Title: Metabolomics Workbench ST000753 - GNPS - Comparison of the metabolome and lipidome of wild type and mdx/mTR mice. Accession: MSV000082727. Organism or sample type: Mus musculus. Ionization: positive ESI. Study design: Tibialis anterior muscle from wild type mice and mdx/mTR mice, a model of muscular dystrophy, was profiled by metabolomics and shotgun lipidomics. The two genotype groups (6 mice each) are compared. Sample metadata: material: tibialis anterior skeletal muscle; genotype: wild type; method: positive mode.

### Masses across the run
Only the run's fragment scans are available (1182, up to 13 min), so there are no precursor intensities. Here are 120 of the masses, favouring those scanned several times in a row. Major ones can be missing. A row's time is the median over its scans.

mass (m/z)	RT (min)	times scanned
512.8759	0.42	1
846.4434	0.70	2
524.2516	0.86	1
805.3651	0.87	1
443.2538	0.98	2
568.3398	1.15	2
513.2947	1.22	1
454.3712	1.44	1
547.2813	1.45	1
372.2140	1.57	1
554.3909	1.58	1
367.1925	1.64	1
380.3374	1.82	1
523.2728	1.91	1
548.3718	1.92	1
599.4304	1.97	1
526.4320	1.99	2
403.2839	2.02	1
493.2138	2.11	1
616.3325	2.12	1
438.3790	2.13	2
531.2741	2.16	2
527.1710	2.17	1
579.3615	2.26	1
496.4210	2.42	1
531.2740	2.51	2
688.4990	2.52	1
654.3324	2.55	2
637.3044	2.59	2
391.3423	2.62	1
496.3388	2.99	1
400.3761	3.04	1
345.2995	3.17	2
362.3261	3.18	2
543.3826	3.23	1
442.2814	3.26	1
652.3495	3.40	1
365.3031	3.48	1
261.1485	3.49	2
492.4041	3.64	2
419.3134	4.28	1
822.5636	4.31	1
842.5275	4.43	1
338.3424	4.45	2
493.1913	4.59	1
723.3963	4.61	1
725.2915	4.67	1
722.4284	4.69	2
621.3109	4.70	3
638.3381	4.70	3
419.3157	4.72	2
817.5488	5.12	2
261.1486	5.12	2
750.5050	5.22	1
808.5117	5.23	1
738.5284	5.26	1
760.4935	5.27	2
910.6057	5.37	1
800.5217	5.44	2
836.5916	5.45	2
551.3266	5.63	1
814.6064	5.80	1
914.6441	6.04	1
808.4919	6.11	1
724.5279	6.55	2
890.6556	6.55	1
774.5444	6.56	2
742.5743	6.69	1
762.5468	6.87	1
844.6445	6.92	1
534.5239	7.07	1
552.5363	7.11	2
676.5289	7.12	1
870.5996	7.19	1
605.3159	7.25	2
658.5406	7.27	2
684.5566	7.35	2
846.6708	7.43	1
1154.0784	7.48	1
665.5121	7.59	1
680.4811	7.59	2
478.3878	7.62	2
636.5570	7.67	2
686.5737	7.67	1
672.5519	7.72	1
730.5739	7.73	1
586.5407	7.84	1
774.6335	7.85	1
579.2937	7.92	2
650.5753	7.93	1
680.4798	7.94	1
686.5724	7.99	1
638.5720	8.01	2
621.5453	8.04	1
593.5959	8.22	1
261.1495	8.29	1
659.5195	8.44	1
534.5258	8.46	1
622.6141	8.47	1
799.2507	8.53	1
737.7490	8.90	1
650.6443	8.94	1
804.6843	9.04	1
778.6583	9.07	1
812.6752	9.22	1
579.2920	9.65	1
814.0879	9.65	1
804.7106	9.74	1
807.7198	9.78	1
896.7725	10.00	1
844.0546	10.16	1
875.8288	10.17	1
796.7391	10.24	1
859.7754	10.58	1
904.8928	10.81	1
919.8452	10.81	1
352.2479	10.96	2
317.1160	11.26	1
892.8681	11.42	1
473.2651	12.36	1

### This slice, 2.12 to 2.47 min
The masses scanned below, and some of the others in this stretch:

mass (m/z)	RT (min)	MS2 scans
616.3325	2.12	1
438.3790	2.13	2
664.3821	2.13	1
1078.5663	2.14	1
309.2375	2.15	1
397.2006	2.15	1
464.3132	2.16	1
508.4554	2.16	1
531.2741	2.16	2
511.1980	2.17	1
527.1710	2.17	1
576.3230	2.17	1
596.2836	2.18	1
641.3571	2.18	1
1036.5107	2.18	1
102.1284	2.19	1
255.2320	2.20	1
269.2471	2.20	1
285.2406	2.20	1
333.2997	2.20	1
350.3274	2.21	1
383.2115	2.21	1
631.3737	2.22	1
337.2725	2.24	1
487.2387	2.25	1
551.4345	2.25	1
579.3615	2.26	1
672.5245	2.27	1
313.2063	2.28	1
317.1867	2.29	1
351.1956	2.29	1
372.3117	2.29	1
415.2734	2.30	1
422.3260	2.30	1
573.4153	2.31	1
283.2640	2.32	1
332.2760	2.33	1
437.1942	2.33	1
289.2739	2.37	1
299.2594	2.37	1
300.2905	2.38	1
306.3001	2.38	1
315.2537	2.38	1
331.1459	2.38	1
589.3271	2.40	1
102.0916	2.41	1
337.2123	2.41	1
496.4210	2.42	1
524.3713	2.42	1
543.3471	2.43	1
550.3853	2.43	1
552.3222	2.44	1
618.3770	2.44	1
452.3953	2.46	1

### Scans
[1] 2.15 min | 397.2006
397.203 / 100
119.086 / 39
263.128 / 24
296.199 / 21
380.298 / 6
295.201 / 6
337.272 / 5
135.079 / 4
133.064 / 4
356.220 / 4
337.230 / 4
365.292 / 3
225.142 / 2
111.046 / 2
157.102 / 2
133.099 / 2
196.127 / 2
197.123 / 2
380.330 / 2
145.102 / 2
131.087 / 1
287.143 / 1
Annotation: Best ion formula, uncertain: C24H29O5+.
Peaks: 397.203 C24H29O5+ (precursor) | 263.128 C15H19O4+ | 157.102 C12H13+ | 145.102 C11H13+ | 135.079 C9H11O+ | 133.064 C9H9O+ | 119.086 C9H11+

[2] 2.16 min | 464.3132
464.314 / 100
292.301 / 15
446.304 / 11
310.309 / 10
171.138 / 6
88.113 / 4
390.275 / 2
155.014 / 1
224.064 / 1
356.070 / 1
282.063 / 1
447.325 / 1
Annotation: [M+H]+ of LPE O-18:2, C23H46NO6P.
Peaks: 464.314 C23H47NO6P+ (precursor) | 446.304 C23H45NO5P+ loss of H2O | 390.275 C20H41NO4P+ loss of C3H6O2 | 310.309 C20H40NO+ | 292.301 C20H38N+ | 171.138 C10H19O2+ | 88.113 C5H14N+

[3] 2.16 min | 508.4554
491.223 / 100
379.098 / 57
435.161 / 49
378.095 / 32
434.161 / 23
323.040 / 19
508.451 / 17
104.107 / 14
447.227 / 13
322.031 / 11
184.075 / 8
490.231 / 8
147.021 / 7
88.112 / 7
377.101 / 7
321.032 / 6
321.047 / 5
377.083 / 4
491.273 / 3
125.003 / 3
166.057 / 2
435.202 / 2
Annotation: Fragments with one fitting formula: 104.107 C5H14NO+, 88.112 C5H14N+.

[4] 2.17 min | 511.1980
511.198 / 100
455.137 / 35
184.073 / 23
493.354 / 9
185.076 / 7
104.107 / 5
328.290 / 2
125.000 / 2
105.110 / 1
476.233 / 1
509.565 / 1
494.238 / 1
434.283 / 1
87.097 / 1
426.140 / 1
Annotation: Neutral losses: C4H8 to 455.137. Fragments with one fitting formula: 104.107 C5H14NO+.

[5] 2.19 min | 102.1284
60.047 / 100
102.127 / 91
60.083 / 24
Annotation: Best ion formula, uncertain: C6H16N+.

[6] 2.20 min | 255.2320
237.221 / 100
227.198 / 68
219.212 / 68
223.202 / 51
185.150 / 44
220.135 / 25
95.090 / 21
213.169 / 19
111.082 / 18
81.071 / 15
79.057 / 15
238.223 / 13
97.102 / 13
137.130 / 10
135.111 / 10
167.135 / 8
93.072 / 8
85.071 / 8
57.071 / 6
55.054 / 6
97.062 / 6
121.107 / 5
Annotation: Neutral losses: H2O to 237.221. Fragments with one fitting formula: 55.054 C4H7+.

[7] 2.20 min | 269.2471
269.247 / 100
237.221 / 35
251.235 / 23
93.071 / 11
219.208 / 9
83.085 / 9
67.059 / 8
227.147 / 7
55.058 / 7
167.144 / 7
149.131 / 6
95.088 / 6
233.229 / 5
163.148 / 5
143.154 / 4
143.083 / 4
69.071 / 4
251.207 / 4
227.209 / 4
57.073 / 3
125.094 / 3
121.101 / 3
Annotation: C17H33O2+; most likely C17H32O2 as [M+H]+. No structure assigned.

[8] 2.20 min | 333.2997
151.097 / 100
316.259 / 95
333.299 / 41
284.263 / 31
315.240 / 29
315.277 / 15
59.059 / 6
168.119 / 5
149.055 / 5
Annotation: C19H41O4+; most likely C19H40O4 as [M+H]+. No structure assigned.

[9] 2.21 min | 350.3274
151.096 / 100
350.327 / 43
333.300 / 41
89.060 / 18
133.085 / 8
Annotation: Elutes with scan 8, and the two masses fit one molecule, C19H40O4, as [M+H]+ there and [M+NH4]+ here. Tentatively 2-[2-(2-tridecoxyethoxy)ethoxy]ethanol, CCCCCCCCCCCCCOCCOCCOCCO or a related isomer (C19H40O4, [M+NH4]+). Class: Organooxygen compounds.
Peaks: 350.327 C19H44NO4+ (precursor) | 333.300 C19H41O4+ loss of NH3 | 151.096 C6H15O4+

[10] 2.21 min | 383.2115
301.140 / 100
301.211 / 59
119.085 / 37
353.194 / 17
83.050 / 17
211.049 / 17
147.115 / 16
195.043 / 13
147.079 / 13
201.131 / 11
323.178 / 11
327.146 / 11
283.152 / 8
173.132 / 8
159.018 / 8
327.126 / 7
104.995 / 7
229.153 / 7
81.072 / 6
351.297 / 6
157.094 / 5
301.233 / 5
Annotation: Fragments with one fitting formula: 173.132 C13H17+, 119.085 C9H11+.

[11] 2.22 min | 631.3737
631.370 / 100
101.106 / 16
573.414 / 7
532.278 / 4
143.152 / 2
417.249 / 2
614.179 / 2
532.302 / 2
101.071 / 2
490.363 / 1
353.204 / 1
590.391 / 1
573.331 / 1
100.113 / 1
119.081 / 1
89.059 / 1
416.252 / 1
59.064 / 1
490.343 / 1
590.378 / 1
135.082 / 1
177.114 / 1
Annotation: Fragments with one fitting formula: 119.081 C4H11N2O2+, 101.106 C5H13N2+, 101.071 C4H9N2O+, 89.059 C4H9O2+.

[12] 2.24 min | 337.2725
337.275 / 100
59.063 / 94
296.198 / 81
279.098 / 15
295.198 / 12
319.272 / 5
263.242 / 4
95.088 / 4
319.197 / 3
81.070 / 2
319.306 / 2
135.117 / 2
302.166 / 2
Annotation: Best ion formula, uncertain: C21H37O3+.

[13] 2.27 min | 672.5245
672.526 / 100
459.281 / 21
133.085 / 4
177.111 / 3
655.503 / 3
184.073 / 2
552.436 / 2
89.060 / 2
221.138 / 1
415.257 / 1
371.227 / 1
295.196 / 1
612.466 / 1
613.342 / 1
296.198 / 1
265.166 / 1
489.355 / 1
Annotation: C34H74NO11+; most likely C34H70O11 as [M+NH4]+. No structure assigned. Class: Organooxygen compounds.
Possible structures for C34H70O11 [M+NH4]+ (probability): CCCCCCCCCCCCCCOCCOCCOCCOCCOCCOCCOCCOCCOCCOCCO, p=35% | CCCCCCCCCCCCC(C)OCCOCCOCCOCCOCCOCCOCCOCCOCCOCCO (in silico), p=5% | other, p=60%
Peaks: 672.526 C34H74NO11+ (precursor) | 655.503 C34H71O11+ loss of NH3 | 459.281 C20H43O11+ | 371.227 C16H35O9+ | 221.138 C10H21O5+ | 177.111 C8H17O4+ | 133.085 C6H13O3+ | 89.060 C4H9O2+

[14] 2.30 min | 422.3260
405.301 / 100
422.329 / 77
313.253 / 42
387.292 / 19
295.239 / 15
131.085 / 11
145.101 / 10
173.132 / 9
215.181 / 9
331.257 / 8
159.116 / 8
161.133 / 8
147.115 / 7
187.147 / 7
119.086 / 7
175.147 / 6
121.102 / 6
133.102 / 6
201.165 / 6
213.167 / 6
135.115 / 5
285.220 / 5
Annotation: Ion formula C25H44NO4+; adduct and structure open. Class: Glycerolipids.
Peaks: 422.329 C25H44NO4+ (precursor) | 405.301 C25H41O4+ loss of NH3 | 313.253 C22H33O+ | 215.181 C16H23+ | 201.165 C15H21+ | 175.147 C13H19+ | 173.132 C13H17+ | 161.133 C12H17+ | 145.101 C11H13+ | 133.102 C10H13+ | 131.085 C10H11+ | 121.102 C9H13+ | 119.086 C9H11+

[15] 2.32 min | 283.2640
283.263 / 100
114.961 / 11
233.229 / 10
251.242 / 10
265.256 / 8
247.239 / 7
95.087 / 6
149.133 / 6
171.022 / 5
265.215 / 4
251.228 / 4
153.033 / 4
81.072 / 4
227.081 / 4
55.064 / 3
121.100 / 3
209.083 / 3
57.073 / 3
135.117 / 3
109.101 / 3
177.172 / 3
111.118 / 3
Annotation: Fragments with one fitting formula: 111.118 C8H15+, 109.101 C8H13+.

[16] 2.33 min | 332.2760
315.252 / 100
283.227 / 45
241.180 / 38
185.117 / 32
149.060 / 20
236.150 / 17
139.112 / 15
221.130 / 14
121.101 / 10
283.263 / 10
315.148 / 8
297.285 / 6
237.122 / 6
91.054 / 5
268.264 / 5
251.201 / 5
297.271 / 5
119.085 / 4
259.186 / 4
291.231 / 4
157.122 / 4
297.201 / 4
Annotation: Fragments with one fitting formula: 121.101 C9H13+, 91.054 C7H7+.

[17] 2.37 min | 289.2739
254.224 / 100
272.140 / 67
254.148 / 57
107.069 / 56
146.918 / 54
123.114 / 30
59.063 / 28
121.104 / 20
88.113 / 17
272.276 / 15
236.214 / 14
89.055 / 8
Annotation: Fragments with one fitting formula: 107.069 C4H11O3+, 88.113 C5H14N+.

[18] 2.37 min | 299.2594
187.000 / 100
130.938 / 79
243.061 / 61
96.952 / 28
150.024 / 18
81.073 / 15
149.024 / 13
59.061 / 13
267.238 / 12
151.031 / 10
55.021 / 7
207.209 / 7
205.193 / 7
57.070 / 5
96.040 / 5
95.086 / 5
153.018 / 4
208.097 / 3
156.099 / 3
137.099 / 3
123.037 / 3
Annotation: Fragments with one fitting formula: 59.061 C2H7N2+, 57.070 C4H9+.

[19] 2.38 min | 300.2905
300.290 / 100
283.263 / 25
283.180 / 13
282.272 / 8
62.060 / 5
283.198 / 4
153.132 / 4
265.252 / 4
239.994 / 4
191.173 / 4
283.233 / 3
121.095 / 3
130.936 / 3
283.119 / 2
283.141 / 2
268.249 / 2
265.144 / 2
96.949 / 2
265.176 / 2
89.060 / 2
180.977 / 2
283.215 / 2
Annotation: C18H38NO2+; most likely C18H37NO2 as [M+H]+. No structure assigned.

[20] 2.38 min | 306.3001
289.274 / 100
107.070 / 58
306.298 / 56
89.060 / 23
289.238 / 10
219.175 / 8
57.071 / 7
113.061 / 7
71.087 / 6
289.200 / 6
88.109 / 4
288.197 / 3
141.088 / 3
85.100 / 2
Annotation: C17H40NO3+; most likely C17H36O3 as [M+NH4]+. No structure assigned. Class: Organooxygen compounds.
Possible structures for C17H36O3 [M+NH4]+ (probability): 2-(2-tridecoxyethoxy)ethanol, CCCCCCCCCCCCCOCCOCCO, p=44% | 2-[2-(11-methyldodecoxy)ethoxy]ethanol, CC(C)CCCCCCCCCCOCCOCCO, p=3% | other, p=53%
Peaks: 306.298 C17H40NO3+ (precursor) | 289.274 C17H37O3+ loss of NH3 | 107.070 C4H11O3+ | 57.071 C4H9+

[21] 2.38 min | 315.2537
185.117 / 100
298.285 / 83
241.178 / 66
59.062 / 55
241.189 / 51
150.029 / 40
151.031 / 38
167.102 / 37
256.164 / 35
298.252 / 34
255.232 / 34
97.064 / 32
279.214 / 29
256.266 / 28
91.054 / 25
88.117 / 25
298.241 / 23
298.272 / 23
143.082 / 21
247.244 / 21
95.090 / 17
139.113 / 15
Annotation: Neutral losses: C2H4O2 to 255.232. Fragments with one fitting formula: 91.054 C7H7+. Often a marker: 91.054 (benzyl or tropylium); isomers are possible.

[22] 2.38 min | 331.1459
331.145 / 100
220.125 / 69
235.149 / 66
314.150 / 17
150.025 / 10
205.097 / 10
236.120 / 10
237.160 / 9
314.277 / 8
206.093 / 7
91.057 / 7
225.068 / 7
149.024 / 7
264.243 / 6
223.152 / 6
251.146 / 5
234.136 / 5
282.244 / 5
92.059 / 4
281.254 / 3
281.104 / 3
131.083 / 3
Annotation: Tentative formulas, best first: C18H20FN2O3+ 0.14.

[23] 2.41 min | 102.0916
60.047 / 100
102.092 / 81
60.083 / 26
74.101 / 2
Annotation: Best ion formula, uncertain: C5H12NO+.

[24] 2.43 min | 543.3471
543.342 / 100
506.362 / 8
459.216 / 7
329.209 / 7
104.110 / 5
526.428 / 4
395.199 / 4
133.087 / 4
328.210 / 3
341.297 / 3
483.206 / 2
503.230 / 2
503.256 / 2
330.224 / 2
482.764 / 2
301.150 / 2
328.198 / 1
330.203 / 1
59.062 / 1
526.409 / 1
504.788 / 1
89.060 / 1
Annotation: Fragments with one fitting formula: 89.060 C4H9O2+.

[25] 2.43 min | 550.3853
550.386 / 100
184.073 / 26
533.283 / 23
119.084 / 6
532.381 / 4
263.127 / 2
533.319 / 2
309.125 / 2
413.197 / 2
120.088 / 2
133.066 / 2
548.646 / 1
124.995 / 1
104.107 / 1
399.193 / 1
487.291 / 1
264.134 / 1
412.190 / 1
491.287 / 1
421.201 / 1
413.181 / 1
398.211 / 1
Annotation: Lipid: LPC 20:1 (C28H56NO7P, [M+H]+).
Peaks: 550.386 C28H57NO7P+ (precursor) | 263.127 C15H19O4+ | 184.073 C5H15NO4P+ | 104.107 C5H14NO+

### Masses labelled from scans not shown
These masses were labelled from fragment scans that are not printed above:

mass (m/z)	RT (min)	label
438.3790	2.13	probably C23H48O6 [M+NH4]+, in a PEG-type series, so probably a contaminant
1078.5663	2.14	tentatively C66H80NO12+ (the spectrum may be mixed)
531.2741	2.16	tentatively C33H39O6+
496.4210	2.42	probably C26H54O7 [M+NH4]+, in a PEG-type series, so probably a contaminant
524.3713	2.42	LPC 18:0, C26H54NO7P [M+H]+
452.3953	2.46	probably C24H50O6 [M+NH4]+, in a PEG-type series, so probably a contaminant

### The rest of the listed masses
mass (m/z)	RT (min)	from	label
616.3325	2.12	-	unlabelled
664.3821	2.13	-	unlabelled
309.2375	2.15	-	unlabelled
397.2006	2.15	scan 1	tentatively C24H29O5+
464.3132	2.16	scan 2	LPE O-18:2, C23H46NO6P [M+H]+
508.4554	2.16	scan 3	unlabelled
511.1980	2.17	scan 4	unlabelled
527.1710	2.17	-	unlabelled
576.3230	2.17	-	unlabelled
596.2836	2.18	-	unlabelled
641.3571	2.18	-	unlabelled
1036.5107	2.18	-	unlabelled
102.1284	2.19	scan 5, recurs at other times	tentatively C6H16N+ (perhaps background, or a peak's tail)
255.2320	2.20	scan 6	unlabelled
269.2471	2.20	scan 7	probably C17H32O2 [M+H]+
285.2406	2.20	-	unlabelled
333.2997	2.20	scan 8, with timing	probably [M+H]+ of the molecule that gives 350.3274 (tentatively 2-[2-(2-tridecoxyethoxy)ethoxy]ethanol or an isomer), usually a lab contaminant
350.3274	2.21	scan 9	tentatively 2-[2-(2-tridecoxyethoxy)ethoxy]ethanol or an isomer, C19H40O4 [M+NH4]+, usually a lab contaminant
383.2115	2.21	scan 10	unlabelled
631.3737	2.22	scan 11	unlabelled
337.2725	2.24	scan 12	tentatively C21H37O3+
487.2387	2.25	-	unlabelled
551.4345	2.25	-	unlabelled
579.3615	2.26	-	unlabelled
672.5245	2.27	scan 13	probably C34H70O11 [M+NH4]+
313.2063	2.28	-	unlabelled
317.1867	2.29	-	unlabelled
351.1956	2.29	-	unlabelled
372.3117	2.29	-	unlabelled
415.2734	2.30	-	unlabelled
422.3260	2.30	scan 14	C25H44NO4+
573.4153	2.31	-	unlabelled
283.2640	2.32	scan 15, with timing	probably [M+H-NH3]+ of the molecule that gives 300.2905 (C18H37NO2)
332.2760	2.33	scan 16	unlabelled
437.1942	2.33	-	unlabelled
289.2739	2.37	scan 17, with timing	probably [M+H]+ of the molecule that gives 306.3001 (C17H36O3), in a PEG-type series, so probably a contaminant
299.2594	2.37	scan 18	unlabelled
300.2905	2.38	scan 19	probably C18H37NO2 [M+H]+
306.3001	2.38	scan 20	probably C17H36O3 [M+NH4]+, in a PEG-type series, so probably a contaminant
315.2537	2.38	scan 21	unlabelled
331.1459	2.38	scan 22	unlabelled
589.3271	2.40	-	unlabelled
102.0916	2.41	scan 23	tentatively C5H12NO+
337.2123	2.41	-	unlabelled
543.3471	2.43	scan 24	unlabelled
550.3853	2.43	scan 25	LPC 20:1, C28H56NO7P [M+H]+
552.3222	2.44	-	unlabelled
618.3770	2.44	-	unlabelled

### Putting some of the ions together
- At 2.21 min, 2 masses probably come from one molecule, tentatively 2-[2-(2-tridecoxyethoxy)ethoxy]ethanol or an isomer (C19H40O4), usually a lab contaminant: 350.3274 [M+NH4]+ and 333.2997 [M+H]+.
- At 2.38 min, 2 masses probably come from one molecule, C18H37NO2: 300.2905 [M+H]+ and 283.2640 [M+H-NH3]+.
- At 2.38 min, 2 masses probably come from one molecule, C17H36O3, in a PEG-type series, so probably a contaminant: 306.3001 [M+NH4]+ and 289.2739 [M+H]+.